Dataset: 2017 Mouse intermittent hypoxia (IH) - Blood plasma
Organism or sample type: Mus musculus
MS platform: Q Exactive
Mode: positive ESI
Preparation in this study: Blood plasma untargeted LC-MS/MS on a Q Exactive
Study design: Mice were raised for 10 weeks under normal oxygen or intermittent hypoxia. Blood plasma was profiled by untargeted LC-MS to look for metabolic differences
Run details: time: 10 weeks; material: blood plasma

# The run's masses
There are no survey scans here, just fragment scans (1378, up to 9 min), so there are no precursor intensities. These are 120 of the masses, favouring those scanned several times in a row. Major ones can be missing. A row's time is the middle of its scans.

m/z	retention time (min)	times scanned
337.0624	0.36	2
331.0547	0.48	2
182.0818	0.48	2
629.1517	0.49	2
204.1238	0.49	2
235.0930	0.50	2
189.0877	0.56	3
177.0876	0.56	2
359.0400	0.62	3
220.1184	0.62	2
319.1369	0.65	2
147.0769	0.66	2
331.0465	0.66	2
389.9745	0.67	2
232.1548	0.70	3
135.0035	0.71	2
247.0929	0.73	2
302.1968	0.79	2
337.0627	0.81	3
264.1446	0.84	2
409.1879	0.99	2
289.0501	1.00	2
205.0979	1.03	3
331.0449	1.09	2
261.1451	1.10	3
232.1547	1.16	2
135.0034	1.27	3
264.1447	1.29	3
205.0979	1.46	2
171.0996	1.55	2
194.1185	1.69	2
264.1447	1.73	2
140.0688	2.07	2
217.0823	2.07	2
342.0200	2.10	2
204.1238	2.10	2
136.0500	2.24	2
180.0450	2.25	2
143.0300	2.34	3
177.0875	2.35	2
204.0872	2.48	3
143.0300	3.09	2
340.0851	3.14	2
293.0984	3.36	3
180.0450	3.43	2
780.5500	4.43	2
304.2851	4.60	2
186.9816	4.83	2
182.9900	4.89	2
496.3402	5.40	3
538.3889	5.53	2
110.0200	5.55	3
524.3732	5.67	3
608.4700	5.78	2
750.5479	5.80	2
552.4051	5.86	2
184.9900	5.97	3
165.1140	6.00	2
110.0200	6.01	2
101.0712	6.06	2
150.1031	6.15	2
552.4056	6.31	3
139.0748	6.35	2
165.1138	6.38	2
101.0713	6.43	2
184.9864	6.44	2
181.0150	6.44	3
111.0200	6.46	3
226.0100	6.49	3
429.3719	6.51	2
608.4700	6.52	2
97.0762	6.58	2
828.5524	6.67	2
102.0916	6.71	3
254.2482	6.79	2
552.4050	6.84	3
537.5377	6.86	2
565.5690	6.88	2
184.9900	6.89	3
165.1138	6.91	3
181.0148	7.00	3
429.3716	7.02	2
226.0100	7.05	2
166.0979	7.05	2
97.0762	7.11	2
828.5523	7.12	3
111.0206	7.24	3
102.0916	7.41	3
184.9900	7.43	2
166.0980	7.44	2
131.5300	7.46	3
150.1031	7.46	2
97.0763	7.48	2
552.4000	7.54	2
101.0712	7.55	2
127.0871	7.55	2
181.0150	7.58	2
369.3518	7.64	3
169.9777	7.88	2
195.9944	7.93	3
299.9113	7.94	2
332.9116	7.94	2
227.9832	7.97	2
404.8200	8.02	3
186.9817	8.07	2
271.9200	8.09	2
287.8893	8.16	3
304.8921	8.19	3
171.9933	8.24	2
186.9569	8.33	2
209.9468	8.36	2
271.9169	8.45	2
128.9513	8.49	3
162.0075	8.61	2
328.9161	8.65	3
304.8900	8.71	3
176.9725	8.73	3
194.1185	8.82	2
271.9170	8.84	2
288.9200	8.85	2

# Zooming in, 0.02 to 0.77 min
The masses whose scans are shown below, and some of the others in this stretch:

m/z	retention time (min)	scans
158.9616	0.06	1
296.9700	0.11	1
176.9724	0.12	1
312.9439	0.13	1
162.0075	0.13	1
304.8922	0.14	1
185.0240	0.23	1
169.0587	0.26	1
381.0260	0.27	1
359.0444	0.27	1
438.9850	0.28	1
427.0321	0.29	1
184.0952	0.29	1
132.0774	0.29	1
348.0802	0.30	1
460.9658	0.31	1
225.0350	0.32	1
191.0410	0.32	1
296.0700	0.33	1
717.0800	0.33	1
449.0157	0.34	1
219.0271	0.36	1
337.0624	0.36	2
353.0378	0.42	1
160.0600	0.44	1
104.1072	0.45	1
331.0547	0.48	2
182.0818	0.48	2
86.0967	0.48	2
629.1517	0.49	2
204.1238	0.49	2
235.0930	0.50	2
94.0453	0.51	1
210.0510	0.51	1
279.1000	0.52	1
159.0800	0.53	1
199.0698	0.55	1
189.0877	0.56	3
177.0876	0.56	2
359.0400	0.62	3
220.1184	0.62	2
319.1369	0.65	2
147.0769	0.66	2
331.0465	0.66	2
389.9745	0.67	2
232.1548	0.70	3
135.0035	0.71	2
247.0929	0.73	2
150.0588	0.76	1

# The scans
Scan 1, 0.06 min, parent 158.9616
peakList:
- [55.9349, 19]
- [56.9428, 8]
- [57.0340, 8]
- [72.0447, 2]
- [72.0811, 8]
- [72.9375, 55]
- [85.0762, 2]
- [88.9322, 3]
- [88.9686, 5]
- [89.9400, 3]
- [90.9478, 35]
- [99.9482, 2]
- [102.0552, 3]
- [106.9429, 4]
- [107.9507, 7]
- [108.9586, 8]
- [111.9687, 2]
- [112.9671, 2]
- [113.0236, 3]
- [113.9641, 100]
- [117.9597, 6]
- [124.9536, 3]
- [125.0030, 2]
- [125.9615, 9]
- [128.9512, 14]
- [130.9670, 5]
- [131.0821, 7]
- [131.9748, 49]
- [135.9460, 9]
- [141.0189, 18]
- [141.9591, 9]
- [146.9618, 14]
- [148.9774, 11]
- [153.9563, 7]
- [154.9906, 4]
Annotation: Likely salt cluster ion.

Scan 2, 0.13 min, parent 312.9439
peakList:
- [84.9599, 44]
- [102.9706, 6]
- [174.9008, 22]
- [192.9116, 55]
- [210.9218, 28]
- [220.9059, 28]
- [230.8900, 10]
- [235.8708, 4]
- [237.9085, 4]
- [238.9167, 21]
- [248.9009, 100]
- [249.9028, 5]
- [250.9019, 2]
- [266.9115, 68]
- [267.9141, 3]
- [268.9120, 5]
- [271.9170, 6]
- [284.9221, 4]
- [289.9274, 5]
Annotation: Likely inorganic or metal-containing ion.

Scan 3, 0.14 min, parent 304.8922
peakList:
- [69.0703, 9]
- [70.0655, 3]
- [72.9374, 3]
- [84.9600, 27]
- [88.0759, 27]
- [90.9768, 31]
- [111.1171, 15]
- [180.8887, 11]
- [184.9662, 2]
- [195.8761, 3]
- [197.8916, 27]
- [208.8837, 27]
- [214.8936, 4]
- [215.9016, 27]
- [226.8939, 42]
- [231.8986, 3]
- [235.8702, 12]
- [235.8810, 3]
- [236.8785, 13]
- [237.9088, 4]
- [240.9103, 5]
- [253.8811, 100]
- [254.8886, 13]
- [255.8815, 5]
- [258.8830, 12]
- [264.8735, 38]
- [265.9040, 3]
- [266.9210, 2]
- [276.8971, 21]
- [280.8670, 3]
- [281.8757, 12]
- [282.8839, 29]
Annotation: Likely inorganic or metal-containing ion.

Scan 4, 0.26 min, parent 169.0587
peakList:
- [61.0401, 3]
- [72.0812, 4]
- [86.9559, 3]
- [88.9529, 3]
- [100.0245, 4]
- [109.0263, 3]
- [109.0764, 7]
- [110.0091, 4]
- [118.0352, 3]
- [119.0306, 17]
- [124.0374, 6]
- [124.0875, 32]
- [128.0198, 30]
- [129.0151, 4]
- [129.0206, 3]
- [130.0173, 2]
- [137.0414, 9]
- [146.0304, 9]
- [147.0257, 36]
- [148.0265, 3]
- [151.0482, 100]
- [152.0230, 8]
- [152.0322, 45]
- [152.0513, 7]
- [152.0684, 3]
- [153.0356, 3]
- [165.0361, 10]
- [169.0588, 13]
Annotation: [M+Na]+ of C5H10N2O3, probably Glutamine, NC(=O)CCC(N)C(=O)O.
Structure candidates for C5H10N2O3 [M+Na]+, most likely first: Glutamine, NC(=O)CCC(N)C(=O)O 0.73 | Isoglutamine, NC(=O)C(N)CCC(=O)O 0.04 | not listed 0.23
Peak assignments: 169.0588 precursor | 152.0322 C5H7NNaO3+ loss of NH3 | 151.0482 C5H8N2NaO2+ loss of H2O | 124.0374 C4H7NNaO2+ loss of CH3NO | 72.0812 C4H10N+ loss of CNNaO3

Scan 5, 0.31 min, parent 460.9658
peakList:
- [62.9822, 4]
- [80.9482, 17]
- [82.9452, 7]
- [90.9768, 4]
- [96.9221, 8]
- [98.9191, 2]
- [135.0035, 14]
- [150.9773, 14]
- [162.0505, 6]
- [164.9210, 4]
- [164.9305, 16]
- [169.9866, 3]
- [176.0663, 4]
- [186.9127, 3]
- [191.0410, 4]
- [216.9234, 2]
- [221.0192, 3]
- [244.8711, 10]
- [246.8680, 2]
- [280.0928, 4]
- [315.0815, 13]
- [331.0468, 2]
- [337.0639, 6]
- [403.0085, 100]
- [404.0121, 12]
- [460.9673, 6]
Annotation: Likely inorganic or metal-containing ion.

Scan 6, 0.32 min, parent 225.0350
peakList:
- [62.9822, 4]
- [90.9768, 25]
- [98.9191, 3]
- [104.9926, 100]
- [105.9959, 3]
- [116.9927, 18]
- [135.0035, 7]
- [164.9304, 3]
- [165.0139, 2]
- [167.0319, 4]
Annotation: Candidate ion formulas, none certain: C7H14O4PS+ 0.16; C5H9N2O8+ 0.15.

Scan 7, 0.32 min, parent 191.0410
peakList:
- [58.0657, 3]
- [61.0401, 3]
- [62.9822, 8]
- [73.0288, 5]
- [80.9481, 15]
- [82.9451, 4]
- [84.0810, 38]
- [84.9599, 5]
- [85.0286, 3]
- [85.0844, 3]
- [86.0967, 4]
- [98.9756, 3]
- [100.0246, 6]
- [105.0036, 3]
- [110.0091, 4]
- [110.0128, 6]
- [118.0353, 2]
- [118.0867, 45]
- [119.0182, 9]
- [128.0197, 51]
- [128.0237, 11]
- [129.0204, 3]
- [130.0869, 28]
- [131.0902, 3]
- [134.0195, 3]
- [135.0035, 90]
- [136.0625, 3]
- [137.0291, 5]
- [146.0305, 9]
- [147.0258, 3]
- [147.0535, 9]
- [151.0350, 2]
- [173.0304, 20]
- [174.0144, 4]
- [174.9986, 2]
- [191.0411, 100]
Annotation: Comes out with scan 4, and together they fit one molecule, C5H10N2O3, as [M+Na]+ there and [M+2Na-H]+ here. Going by this scan only: Precursor loses H2O to 173.0304.

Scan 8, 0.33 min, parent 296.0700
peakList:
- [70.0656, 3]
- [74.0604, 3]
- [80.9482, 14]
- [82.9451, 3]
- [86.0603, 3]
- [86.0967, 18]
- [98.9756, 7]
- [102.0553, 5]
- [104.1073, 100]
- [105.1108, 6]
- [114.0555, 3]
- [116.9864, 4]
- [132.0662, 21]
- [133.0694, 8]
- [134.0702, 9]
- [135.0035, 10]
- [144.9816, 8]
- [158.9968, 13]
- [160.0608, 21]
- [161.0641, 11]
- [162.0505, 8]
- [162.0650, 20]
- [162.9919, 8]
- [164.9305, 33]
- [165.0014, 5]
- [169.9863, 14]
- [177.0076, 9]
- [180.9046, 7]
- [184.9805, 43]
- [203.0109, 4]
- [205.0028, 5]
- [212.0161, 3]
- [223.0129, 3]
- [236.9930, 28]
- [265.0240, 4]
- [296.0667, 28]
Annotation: Small ions: 132.0662 C5H10NO3+, 102.0553 C4H8NO2+, 86.0967 C5H12N+.

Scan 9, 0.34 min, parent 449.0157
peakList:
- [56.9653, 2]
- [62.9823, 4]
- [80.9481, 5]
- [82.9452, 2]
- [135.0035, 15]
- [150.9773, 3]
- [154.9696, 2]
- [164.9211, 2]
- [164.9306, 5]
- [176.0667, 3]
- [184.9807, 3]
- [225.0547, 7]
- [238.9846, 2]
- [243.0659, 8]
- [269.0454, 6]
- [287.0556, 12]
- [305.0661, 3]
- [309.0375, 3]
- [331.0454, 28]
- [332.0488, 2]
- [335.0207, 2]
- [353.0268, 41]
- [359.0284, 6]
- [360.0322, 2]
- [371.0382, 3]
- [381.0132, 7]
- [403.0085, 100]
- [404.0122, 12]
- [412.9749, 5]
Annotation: Best ion formula, uncertain: C17H14NaO11S+.
Peak assignments: 403.0085 C16H12NaO9S+ loss of CH2O2 | 353.0268 C16H10NaO8+ loss of CH4O3S | 287.0556 C15H11O6+ | 269.0454 C15H9O5+ | 243.0659 C14H11O4+ | 225.0547 C14H9O3+

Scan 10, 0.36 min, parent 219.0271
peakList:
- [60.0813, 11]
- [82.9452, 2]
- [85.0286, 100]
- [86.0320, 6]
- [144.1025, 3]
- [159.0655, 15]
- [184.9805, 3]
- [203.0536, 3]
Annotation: Small ions: 85.0286 C4H5O2+.

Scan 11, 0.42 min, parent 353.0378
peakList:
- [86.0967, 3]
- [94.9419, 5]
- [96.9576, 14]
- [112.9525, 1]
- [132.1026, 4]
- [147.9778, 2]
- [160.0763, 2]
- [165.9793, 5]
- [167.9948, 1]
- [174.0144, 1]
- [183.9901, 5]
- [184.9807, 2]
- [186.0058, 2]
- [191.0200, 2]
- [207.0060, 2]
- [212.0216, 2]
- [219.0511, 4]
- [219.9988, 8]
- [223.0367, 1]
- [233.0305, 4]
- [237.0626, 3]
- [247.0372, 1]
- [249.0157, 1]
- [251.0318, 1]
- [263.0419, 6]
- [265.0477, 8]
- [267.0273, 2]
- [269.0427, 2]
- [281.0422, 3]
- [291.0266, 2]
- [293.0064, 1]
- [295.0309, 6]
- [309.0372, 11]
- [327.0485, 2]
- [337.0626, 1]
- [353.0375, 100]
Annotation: Likely metal adduct ion.

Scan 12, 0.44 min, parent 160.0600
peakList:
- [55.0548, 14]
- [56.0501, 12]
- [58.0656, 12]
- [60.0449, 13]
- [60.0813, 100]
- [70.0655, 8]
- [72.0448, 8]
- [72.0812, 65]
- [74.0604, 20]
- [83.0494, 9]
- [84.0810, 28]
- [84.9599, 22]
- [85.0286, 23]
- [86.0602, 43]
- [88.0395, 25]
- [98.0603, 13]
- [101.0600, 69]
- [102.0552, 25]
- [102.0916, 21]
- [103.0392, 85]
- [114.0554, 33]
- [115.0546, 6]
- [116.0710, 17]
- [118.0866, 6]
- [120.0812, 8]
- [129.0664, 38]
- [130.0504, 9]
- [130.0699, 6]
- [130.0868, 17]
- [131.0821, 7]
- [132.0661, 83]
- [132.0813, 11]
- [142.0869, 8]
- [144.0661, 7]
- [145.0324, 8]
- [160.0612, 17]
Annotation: Best ion formula, uncertain: C6H10NO4+. May be an in-source fragment.
Peak assignments: 160.0612 precursor | 132.0661 C5H10NO3+ loss of CO | 130.0504 C5H8NO3+ loss of CH2O | 116.0710 C5H10NO2+ loss of CO2 | 114.0554 C5H8NO2+ loss of CH2O2 | 103.0392 C4H7O3+ loss of C2H3NO | 102.0552 C4H8NO2+ loss of C2H2O2 | 101.0600 C5H9O2+ loss of CHNO2 | 98.0603 C5H8NO+ loss of CH2O3 | 88.0395 C3H6NO2+ loss of C3H4O2 | 86.0602 C4H8NO+ loss of C2H2O3 | 85.0286 C4H5O2+ loss of C2H5NO2 | 83.0494 C5H7O+ loss of CH3NO3 | 74.0604 C3H8NO+ loss of C3H2O3 | 72.0812 C4H10N+ loss of C2O4 | 72.0448 C3H6NO+ loss of C3H4O3 | 70.0655 C4H8N+ loss of C2H2O4 | 60.0813 C3H10N+ loss of C3O4 | 60.0449 C2H6NO+ | 58.0656 C3H8N+ | 56.0501 C3H6N+ | 55.0548 C4H7+

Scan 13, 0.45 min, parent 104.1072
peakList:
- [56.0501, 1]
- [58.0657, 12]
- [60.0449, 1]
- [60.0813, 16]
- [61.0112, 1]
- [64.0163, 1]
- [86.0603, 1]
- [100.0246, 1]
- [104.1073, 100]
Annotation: [M]+ of C5H14NO; a weak lead is Choline, C[N+](C)(C)CCO or something close to it.
Structure candidates for C5H14NO [M]+, most likely first: Choline, C[N+](C)(C)CCO 0.47 | not listed 0.53
Peak assignments: 104.1073 precursor | 60.0813 C3H10N+ loss of C2H4O | 60.0449 C2H6NO+ loss of C3H8 | 58.0657 C3H8N+ loss of C2H6O

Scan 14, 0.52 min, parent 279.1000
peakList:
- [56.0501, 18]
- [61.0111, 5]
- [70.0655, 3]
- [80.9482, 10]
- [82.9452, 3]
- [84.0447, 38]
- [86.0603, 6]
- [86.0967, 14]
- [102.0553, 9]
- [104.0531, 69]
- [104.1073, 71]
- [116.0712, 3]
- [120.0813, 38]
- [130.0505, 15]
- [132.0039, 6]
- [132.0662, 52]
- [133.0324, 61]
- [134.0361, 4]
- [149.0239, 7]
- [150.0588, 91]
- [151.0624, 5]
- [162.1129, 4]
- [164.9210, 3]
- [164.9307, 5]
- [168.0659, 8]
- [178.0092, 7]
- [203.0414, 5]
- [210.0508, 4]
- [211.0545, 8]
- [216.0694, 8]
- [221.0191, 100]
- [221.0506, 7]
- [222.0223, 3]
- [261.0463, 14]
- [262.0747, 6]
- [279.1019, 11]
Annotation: The ion is C10H19N2O5S+.
Peak assignments: 279.1019 precursor | 262.0747 C10H16NO5S+ loss of NH3 | 216.0694 C9H14NO3S+ loss of CH5NO2 | 211.0545 C9H11N2O2S+ | 168.0659 C8H10NO3+ | 162.1129 C7H16NO3+ | 150.0588 C5H12NO2S+ | 149.0239 C8H5O3+ | 133.0324 C5H9O2S+ | 132.0662 C5H10NO3+ | 130.0505 C5H8NO3+ | 120.0813 C8H10N+ | 104.1073 C5H14NO+ | 104.0531 C4H10NS+ | 102.0553 C4H8NO2+ | 86.0967 C5H12N+ | 86.0603 C4H8NO+ | 84.0447 C4H6NO+ | 61.0111 C2H5S+ | 56.0501 C3H6N+

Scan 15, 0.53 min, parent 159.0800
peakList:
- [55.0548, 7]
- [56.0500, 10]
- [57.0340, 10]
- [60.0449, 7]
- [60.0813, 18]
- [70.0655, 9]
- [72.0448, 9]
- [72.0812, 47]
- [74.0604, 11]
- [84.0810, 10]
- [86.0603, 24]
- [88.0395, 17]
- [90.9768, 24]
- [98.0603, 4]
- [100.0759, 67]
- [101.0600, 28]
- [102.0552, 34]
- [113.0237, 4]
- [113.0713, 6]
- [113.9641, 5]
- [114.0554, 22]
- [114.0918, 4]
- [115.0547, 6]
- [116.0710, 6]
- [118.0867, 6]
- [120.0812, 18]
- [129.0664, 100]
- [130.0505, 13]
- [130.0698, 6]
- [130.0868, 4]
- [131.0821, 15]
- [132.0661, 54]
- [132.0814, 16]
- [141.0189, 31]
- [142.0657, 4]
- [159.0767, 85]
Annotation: Small ions: 115.0547 C9H7+, 84.0810 C5H10N+, 57.0340 C3H5O+, 55.0548 C4H7+.

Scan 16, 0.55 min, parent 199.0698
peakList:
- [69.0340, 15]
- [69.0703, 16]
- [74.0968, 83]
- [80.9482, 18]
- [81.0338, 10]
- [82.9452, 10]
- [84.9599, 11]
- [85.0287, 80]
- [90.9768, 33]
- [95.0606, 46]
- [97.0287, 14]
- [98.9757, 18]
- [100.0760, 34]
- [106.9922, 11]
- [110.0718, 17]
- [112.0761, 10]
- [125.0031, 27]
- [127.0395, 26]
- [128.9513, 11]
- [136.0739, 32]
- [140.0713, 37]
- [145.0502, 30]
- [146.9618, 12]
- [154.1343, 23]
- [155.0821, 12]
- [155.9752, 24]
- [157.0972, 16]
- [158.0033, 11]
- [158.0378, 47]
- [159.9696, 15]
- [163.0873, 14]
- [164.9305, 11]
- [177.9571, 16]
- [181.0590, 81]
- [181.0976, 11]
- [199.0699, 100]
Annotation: Precursor loses H2O to 181.0590. Small ions: 95.0606 C5H7N2+, 85.0287 C4H5O2+, 74.0968 C4H12N+, 69.0703 C5H9+, 69.0340 C4H5O+.

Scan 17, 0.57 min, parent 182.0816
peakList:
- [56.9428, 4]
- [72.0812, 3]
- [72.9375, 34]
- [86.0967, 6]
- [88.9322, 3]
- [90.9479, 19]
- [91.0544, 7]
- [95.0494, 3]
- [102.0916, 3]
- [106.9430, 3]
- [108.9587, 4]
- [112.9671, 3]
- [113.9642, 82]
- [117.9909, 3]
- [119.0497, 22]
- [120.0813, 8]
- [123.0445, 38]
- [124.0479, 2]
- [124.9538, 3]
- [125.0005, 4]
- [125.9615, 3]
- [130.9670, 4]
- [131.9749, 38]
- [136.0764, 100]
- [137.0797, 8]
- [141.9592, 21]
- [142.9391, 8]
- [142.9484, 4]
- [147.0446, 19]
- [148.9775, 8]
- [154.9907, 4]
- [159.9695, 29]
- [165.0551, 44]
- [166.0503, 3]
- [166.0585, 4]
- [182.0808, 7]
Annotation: C9H11NO3, seen as [M+H]+; assigned to Tyrosine, NC(Cc1ccc(O)cc1)C(=O)O. Much of the strong signal is not assigned to this ion.

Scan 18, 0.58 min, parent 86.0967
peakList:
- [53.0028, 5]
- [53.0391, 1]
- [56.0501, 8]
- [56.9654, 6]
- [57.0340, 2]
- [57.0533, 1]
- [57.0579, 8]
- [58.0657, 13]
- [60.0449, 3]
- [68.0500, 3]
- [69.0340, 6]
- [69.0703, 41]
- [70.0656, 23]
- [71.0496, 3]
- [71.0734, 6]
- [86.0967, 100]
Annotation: [M+H]+ of C5H11N; best candidate, uncertain: Piperidine, C1CCNCC1.
Structure candidates for C5H11N [M+H]+, most likely first: Piperidine, C1CCNCC1 0.66 | pentan-2-imine, CCCC(C)=N 0.09 | not listed 0.25
Peak assignments: 86.0967 precursor | 70.0656 C4H8N+ loss of CH4 | 69.0703 C5H9+ loss of NH3 | 58.0657 C3H8N+ loss of C2H4 | 56.0501 C3H6N+ loss of C2H6

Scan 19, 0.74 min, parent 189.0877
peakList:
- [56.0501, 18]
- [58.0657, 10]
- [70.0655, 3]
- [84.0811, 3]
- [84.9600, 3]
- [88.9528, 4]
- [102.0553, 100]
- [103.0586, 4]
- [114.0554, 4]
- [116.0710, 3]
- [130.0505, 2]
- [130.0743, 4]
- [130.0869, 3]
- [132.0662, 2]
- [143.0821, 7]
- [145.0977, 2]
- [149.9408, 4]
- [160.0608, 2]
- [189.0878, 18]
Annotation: [M+H]+ of C7H12N2O4; best candidate, uncertain: 2-[3-(carboxymethyl)imidazolidin-1-yl]acetic acid, O=C(O)CN1CCN(CC(=O)O)C1.
Structure candidates for C7H12N2O4 [M+H]+, most likely first: 2-[3-(carboxymethyl)imidazolidin-1-yl]acetic acid, O=C(O)CN1CCN(CC(=O)O)C1 0.63 | not listed 0.37
Peak assignments: 189.0878 precursor | 143.0821 C6H11N2O2+ loss of CH2O2 | 102.0553 C4H8NO2+ loss of C3H5NO2 | 58.0657 C3H8N+ | 56.0501 C3H6N+

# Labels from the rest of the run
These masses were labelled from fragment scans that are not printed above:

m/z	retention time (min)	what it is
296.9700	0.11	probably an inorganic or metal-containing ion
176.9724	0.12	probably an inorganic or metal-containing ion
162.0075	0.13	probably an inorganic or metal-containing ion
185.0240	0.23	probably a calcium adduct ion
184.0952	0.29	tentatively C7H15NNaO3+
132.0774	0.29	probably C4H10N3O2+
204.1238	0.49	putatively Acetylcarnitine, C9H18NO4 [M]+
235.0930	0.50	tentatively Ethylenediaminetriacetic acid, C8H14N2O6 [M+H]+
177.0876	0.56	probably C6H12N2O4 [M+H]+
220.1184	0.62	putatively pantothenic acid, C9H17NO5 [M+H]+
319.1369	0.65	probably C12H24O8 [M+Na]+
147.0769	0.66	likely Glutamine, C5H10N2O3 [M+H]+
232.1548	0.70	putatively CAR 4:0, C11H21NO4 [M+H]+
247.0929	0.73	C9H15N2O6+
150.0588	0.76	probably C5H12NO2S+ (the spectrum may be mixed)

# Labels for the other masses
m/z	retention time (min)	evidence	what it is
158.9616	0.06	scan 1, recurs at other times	probably a salt cluster ion (perhaps background, or a peak's tail)
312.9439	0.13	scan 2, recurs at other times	probably an inorganic or metal-containing ion (perhaps background, or a peak's tail)
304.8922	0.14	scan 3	probably an inorganic or metal-containing ion
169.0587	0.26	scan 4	likely Glutamine, C5H10N2O3 [M+Na]+
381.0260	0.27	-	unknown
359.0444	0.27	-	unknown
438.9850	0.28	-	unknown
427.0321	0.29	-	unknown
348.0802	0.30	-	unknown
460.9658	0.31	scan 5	probably an inorganic or metal-containing ion
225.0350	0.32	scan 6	unknown
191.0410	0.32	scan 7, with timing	probably [M+2Na-H]+ of the molecule that gives 169.0587 (likely Glutamine)
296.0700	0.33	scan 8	unknown
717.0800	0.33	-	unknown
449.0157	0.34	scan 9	tentatively C17H14NaO11S+
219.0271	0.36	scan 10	unknown
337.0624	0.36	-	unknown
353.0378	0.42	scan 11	probably a metal adduct ion
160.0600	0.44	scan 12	tentatively C6H10NO4+
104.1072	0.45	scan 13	tentatively Choline or an isomer, C5H14NO [M]+
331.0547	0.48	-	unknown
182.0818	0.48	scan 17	likely Tyrosine, C9H11NO3 [M+H]+ (the spectrum may be mixed)
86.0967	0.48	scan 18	tentatively Piperidine, C5H11N [M+H]+
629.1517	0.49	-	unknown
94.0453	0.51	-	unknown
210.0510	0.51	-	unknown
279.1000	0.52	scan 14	C10H19N2O5S+
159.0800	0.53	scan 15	unknown
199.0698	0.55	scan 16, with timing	probably [M+Na]+ of the molecule that gives 177.0876 (C6H12N2O4)
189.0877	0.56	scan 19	tentatively 2-[3-(carboxymethyl)imidazolidin-1-yl]acetic acid, C7H12N2O4 [M+H]+
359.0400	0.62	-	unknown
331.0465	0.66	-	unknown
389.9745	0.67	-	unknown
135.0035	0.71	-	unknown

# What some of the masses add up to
- At 0.26 min, 2 masses probably come from one molecule, likely Glutamine (C5H10N2O3): 169.0587 [M+Na]+ and 191.0410 [M+2Na-H]+.
- At 0.56 min, 2 masses probably come from one molecule, C6H12N2O4: 177.0876 [M+H]+ and 199.0698 [M+Na]+.